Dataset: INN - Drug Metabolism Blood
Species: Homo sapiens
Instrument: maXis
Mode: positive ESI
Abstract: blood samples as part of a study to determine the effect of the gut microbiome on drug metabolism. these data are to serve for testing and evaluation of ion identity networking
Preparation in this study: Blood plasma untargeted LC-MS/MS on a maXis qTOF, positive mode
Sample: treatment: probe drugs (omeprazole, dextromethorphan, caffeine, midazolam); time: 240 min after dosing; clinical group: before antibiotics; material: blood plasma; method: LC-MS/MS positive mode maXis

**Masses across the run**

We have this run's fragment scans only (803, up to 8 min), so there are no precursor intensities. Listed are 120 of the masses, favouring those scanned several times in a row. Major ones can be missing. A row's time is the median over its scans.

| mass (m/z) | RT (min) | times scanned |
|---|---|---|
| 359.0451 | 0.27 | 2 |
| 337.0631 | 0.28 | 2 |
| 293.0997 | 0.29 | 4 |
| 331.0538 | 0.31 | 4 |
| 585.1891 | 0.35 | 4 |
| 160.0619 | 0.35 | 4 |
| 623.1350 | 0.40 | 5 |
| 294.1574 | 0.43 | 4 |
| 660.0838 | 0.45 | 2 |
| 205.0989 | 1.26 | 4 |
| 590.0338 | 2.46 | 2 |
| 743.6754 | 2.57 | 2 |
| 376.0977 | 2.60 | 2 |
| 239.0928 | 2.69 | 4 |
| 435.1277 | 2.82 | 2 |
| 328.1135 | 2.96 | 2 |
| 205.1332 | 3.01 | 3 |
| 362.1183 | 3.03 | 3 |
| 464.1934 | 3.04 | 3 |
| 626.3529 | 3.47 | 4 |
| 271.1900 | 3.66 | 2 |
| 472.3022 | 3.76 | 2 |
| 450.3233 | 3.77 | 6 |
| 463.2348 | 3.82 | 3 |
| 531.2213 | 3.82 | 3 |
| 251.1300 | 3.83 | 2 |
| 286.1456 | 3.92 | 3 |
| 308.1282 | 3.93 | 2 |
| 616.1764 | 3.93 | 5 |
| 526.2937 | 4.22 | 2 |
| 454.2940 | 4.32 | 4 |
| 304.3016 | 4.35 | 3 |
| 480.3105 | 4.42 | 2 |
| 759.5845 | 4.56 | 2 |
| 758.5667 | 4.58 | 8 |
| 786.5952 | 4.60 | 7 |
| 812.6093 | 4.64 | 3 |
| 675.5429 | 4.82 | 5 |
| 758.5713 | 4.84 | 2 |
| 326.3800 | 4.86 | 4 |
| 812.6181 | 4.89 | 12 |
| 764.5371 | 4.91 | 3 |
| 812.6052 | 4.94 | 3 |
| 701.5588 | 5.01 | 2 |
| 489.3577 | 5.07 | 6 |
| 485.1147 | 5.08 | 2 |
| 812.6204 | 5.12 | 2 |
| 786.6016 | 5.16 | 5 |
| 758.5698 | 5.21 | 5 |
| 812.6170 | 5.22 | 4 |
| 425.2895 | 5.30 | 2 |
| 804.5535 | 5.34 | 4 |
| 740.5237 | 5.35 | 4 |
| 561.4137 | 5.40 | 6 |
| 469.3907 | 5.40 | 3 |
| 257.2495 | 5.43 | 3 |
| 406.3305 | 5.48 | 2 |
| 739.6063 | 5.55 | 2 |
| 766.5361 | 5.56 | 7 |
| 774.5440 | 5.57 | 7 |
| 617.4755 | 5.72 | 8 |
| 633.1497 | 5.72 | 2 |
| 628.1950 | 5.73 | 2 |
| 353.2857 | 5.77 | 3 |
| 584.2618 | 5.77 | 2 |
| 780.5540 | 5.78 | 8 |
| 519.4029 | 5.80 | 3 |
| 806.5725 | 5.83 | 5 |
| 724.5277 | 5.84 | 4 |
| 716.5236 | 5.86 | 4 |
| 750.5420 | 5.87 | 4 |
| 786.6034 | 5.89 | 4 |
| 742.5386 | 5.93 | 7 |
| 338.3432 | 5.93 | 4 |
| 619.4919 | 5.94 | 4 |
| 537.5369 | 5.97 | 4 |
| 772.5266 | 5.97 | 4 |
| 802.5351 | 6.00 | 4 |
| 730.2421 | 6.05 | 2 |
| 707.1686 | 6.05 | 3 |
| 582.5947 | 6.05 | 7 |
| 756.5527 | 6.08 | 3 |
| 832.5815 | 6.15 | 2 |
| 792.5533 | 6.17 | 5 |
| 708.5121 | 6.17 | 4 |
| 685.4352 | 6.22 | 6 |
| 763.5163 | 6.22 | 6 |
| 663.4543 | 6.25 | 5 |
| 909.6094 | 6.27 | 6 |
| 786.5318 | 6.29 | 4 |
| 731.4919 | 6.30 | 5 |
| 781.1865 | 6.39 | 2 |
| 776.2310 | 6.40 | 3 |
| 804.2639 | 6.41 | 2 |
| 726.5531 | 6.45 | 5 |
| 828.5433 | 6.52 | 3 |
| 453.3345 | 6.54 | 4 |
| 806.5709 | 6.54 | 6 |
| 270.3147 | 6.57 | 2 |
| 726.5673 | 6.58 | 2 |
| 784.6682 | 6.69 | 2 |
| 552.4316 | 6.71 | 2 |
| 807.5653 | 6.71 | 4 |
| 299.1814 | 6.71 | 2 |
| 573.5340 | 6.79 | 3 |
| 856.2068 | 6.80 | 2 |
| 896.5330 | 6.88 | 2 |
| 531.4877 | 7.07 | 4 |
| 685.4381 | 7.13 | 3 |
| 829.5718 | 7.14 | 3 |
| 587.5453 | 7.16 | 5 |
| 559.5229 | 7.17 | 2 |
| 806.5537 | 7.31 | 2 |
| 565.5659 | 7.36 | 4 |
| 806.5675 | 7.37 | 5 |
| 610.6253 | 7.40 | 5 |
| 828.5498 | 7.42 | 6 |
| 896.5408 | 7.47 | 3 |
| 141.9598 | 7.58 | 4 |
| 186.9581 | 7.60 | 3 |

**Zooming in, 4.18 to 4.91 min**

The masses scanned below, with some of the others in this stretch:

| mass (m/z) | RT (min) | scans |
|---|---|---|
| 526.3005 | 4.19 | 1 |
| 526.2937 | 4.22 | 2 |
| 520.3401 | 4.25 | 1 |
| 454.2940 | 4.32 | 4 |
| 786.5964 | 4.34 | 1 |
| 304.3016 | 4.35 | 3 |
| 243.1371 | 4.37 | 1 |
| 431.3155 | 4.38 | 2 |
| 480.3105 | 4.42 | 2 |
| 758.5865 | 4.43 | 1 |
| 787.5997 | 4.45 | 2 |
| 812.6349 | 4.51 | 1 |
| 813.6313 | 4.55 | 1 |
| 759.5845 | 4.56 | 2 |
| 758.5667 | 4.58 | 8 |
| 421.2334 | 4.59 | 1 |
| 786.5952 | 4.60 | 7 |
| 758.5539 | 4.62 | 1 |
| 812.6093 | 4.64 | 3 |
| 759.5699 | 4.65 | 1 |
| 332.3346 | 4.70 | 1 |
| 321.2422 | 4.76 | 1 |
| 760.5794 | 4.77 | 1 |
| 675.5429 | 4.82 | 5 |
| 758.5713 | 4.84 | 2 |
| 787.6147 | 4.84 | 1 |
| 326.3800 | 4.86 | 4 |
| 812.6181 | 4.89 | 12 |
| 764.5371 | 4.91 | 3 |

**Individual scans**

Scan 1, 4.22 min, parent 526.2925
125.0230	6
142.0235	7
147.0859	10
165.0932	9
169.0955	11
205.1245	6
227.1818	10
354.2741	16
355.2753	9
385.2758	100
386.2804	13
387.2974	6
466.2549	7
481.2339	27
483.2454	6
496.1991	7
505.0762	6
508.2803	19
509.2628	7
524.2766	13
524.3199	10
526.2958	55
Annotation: Likely the lipid LPE 22:6 (C27H44NO7P, [M+H]+).
Assigned peaks:
  526.2958: C27H45NO7P+ (precursor)
  509.2628: C27H42O7P+
  508.2803: C27H43NO6P+
  483.2454: C25H40O7P+
  481.2339: C25H38O7P+
  385.2758: C25H37O3+
  227.1818: C17H23+
  205.1245: C13H17O2+
  125.0230: C6H5O3+

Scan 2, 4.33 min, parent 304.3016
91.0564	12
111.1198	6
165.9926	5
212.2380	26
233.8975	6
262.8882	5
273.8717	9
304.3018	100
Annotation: Tentative composition C21H38N+.

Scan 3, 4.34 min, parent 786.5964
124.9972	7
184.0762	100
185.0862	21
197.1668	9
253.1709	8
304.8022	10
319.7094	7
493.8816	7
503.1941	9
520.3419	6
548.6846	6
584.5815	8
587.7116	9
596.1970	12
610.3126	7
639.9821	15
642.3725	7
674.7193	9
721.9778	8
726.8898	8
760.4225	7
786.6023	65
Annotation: Tentative composition C44H85NO8P+.
Assigned peaks:
  786.6023: C44H85NO8P+ (precursor)
  584.5815: C40H74NO+
  520.3419: C26H51NO7P+
  184.0762: C12H10NO+

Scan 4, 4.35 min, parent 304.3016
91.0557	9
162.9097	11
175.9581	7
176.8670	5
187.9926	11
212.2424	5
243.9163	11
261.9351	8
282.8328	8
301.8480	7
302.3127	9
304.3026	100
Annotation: Tentative composition C21H38N+. A better scan would help confirm this.

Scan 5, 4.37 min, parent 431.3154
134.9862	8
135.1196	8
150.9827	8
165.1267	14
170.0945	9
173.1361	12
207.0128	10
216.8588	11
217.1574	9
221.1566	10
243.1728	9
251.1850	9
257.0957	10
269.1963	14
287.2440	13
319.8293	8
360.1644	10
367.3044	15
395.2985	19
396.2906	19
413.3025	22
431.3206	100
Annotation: Tentative composition C27H43O4+.

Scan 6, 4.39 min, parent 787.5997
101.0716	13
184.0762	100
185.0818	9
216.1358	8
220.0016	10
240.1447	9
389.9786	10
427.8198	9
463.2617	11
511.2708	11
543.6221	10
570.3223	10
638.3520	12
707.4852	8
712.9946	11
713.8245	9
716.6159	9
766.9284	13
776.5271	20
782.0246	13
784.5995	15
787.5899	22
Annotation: Tentative composition C43H84N2O8P+.
Assigned peaks:
  787.5899: C43H84N2O8P+ (precursor)
  463.2617: C21H40N2O7P+
  184.0762: C12H10NO+
  101.0716: C4H9N2O+

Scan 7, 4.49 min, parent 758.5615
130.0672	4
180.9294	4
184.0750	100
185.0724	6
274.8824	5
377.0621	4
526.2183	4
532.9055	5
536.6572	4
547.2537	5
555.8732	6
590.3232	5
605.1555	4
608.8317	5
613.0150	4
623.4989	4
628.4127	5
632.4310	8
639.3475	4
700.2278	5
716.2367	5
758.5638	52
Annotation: C42H81NO8P+; most likely C42H80NO8P as [M+H]+. No structure assigned. A better scan would help confirm this.
Assigned peaks:
  758.5638: C42H81NO8P+ (precursor)
  632.4310: C33H63NO8P+

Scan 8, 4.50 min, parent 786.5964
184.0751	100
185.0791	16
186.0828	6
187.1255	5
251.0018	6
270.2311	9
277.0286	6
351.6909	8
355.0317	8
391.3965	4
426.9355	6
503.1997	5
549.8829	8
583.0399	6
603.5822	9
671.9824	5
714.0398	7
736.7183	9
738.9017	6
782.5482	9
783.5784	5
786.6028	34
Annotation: Tentative composition C44H85NO8P+. Likely class: Glycerophospholipids.
Assigned peaks:
  786.6028: C44H85NO8P+ (precursor)
  603.5822: C37H80O3P+
  391.3965: C27H51O+

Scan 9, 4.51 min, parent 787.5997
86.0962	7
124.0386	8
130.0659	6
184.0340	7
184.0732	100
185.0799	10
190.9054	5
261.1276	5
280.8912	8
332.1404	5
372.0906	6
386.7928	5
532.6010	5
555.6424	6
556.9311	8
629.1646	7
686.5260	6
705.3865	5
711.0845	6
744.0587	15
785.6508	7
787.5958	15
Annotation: Tentative composition C44H85NO8P+. What was isolated is the M+1 isotope of that ion.

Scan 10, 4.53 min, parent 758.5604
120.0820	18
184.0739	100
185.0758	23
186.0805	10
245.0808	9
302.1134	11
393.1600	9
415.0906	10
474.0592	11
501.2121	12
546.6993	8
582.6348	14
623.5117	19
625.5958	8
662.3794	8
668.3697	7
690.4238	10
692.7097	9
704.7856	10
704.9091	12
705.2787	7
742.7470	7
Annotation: C42H81NO8P+; most likely C42H80NO8P as [M+H]+. No structure assigned. A better scan would help confirm this.
Assigned peaks:
  302.1134: C13H21NO5P+
  120.0820: C8H10N+

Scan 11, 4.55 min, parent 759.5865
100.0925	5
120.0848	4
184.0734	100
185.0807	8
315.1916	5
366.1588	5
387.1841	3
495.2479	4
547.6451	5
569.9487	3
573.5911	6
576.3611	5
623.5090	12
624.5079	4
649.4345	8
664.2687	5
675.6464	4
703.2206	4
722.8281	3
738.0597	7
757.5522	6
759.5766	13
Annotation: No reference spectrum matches. Tentative formulas, best first: C43H84O8P+ 0.10.

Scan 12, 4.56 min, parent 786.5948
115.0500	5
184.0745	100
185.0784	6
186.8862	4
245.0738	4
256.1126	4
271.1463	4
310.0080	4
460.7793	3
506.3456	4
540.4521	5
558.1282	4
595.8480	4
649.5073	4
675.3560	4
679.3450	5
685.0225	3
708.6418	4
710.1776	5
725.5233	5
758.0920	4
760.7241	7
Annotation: Tentative composition C44H85NO8P+.
Assigned peaks:
  540.4521: C32H63NO3P+

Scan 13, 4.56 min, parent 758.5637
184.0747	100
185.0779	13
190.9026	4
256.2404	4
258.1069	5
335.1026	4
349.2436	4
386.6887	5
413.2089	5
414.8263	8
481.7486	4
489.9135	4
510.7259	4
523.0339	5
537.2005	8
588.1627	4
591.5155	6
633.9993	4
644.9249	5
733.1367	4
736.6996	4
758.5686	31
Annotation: Tentative composition C42H81NO8P+.
Assigned peaks:
  758.5686: C42H81NO8P+ (precursor)
  335.1026: C17H20O5P+

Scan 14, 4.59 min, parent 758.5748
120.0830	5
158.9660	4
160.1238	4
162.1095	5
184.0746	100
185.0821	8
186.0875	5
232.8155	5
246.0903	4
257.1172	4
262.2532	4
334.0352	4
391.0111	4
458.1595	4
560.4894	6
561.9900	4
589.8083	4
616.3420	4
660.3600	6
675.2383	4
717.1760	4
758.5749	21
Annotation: Tentative composition C42H81NO8P+.
Assigned peaks:
  758.5749: C42H81NO8P+ (precursor)
  186.0875: C5H17NO4P+
  185.0821: C9H13O4+

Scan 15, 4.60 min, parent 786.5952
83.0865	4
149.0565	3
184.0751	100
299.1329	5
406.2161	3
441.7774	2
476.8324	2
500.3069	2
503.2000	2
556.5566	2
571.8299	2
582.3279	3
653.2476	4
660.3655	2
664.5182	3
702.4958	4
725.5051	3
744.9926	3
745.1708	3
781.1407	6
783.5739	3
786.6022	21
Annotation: Tentative composition C44H85NO8P+.

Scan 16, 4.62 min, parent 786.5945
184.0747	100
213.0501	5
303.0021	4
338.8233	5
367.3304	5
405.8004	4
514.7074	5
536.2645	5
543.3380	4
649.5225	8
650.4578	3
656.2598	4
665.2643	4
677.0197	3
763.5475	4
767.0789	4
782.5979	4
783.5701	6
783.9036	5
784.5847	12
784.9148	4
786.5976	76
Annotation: Tentative composition C44H85NO8P+.
Assigned peaks:
  786.5976: C44H85NO8P+ (precursor)
  213.0501: C6H14O6P+

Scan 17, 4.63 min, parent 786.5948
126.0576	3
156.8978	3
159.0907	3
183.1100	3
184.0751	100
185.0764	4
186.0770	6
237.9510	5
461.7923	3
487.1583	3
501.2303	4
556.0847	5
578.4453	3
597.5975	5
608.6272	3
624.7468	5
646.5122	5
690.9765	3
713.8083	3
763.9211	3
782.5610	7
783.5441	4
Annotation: Tentative composition C44H85NO8P+. Likely class: Glycerophospholipids.
Assigned peaks:
  646.5122: C36H73NO6P+
  597.5975: C42H77O+

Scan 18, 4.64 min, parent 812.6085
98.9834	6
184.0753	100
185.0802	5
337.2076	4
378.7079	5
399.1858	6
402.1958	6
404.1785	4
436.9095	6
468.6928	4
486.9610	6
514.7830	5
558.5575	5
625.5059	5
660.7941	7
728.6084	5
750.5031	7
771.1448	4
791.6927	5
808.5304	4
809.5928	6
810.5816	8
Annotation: Likely the lipid PC 38:3 (C46H86NO8P, [M+H]+). A better scan would help confirm this.
Assigned peaks:
  558.5575: C38H72NO+
  98.9834: H4O4P+

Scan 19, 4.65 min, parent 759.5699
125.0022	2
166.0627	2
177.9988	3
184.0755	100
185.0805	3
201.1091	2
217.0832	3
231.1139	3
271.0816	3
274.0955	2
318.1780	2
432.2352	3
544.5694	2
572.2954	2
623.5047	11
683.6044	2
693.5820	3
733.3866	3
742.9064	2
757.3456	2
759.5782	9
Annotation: Tentatively the lipid PC 34:2 (C42H80NO8P, [M+H]+). What was isolated is the M+1 isotope of that ion.

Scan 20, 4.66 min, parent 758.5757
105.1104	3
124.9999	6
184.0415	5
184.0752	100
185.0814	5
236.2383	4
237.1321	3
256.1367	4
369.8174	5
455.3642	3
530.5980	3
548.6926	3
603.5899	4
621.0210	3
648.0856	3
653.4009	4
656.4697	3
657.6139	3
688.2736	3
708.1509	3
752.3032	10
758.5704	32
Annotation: Likely the lipid PC 34:2 (C42H80NO8P, [M+H]+).
Assigned peaks:
  758.5704: C42H81NO8P+ (precursor)
  184.0415: C11H6NO2+
  124.9999: C2H6O4P+

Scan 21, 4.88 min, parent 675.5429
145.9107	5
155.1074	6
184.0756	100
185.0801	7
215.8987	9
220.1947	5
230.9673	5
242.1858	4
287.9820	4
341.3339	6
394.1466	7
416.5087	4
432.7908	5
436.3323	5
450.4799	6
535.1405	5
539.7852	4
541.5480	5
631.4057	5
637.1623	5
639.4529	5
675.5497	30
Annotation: Level 3: SM 32:1;O2 | C37H75N2O6P | [M+H]+.
Assigned peaks:
  675.5497: C37H76N2O6P+ (precursor)
  184.0756: C12H10NO+
  155.1074: C9H15O2+

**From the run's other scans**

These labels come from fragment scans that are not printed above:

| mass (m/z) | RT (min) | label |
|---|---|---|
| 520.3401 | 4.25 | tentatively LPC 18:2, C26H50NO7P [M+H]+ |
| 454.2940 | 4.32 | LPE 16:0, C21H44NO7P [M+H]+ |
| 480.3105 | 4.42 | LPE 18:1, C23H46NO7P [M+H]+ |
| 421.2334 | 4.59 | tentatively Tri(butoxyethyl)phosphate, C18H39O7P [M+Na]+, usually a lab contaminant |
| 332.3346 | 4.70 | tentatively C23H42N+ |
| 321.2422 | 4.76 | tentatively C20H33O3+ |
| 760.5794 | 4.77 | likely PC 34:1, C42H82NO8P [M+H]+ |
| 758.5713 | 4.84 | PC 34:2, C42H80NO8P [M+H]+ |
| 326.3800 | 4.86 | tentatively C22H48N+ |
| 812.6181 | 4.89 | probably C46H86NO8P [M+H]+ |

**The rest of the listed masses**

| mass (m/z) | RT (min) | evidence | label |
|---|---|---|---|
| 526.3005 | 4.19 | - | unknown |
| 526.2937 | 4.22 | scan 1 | likely LPE 22:6, C27H44NO7P [M+H]+ |
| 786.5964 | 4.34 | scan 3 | tentatively C44H85NO8P+ |
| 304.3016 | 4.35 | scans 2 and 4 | tentatively C21H38N+ |
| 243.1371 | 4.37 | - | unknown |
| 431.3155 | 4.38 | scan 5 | tentatively C27H43O4+ |
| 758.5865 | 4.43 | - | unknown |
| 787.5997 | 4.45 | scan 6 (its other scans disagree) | tentatively C43H84N2O8P+ |
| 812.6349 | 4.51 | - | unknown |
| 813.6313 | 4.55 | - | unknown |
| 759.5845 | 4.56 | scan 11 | unknown |
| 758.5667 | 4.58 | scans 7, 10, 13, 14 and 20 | likely PC 34:2, C42H80NO8P [M+H]+ |
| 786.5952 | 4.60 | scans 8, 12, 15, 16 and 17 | tentatively C44H85NO8P+ |
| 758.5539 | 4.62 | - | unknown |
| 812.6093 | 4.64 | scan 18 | likely PC 38:3, C46H86NO8P [M+H]+ |
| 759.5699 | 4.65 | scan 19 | perhaps an isotope peak of C42H81NO8P+ |
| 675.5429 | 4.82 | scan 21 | SM 32:1;O2, C37H75N2O6P [M+H]+ |
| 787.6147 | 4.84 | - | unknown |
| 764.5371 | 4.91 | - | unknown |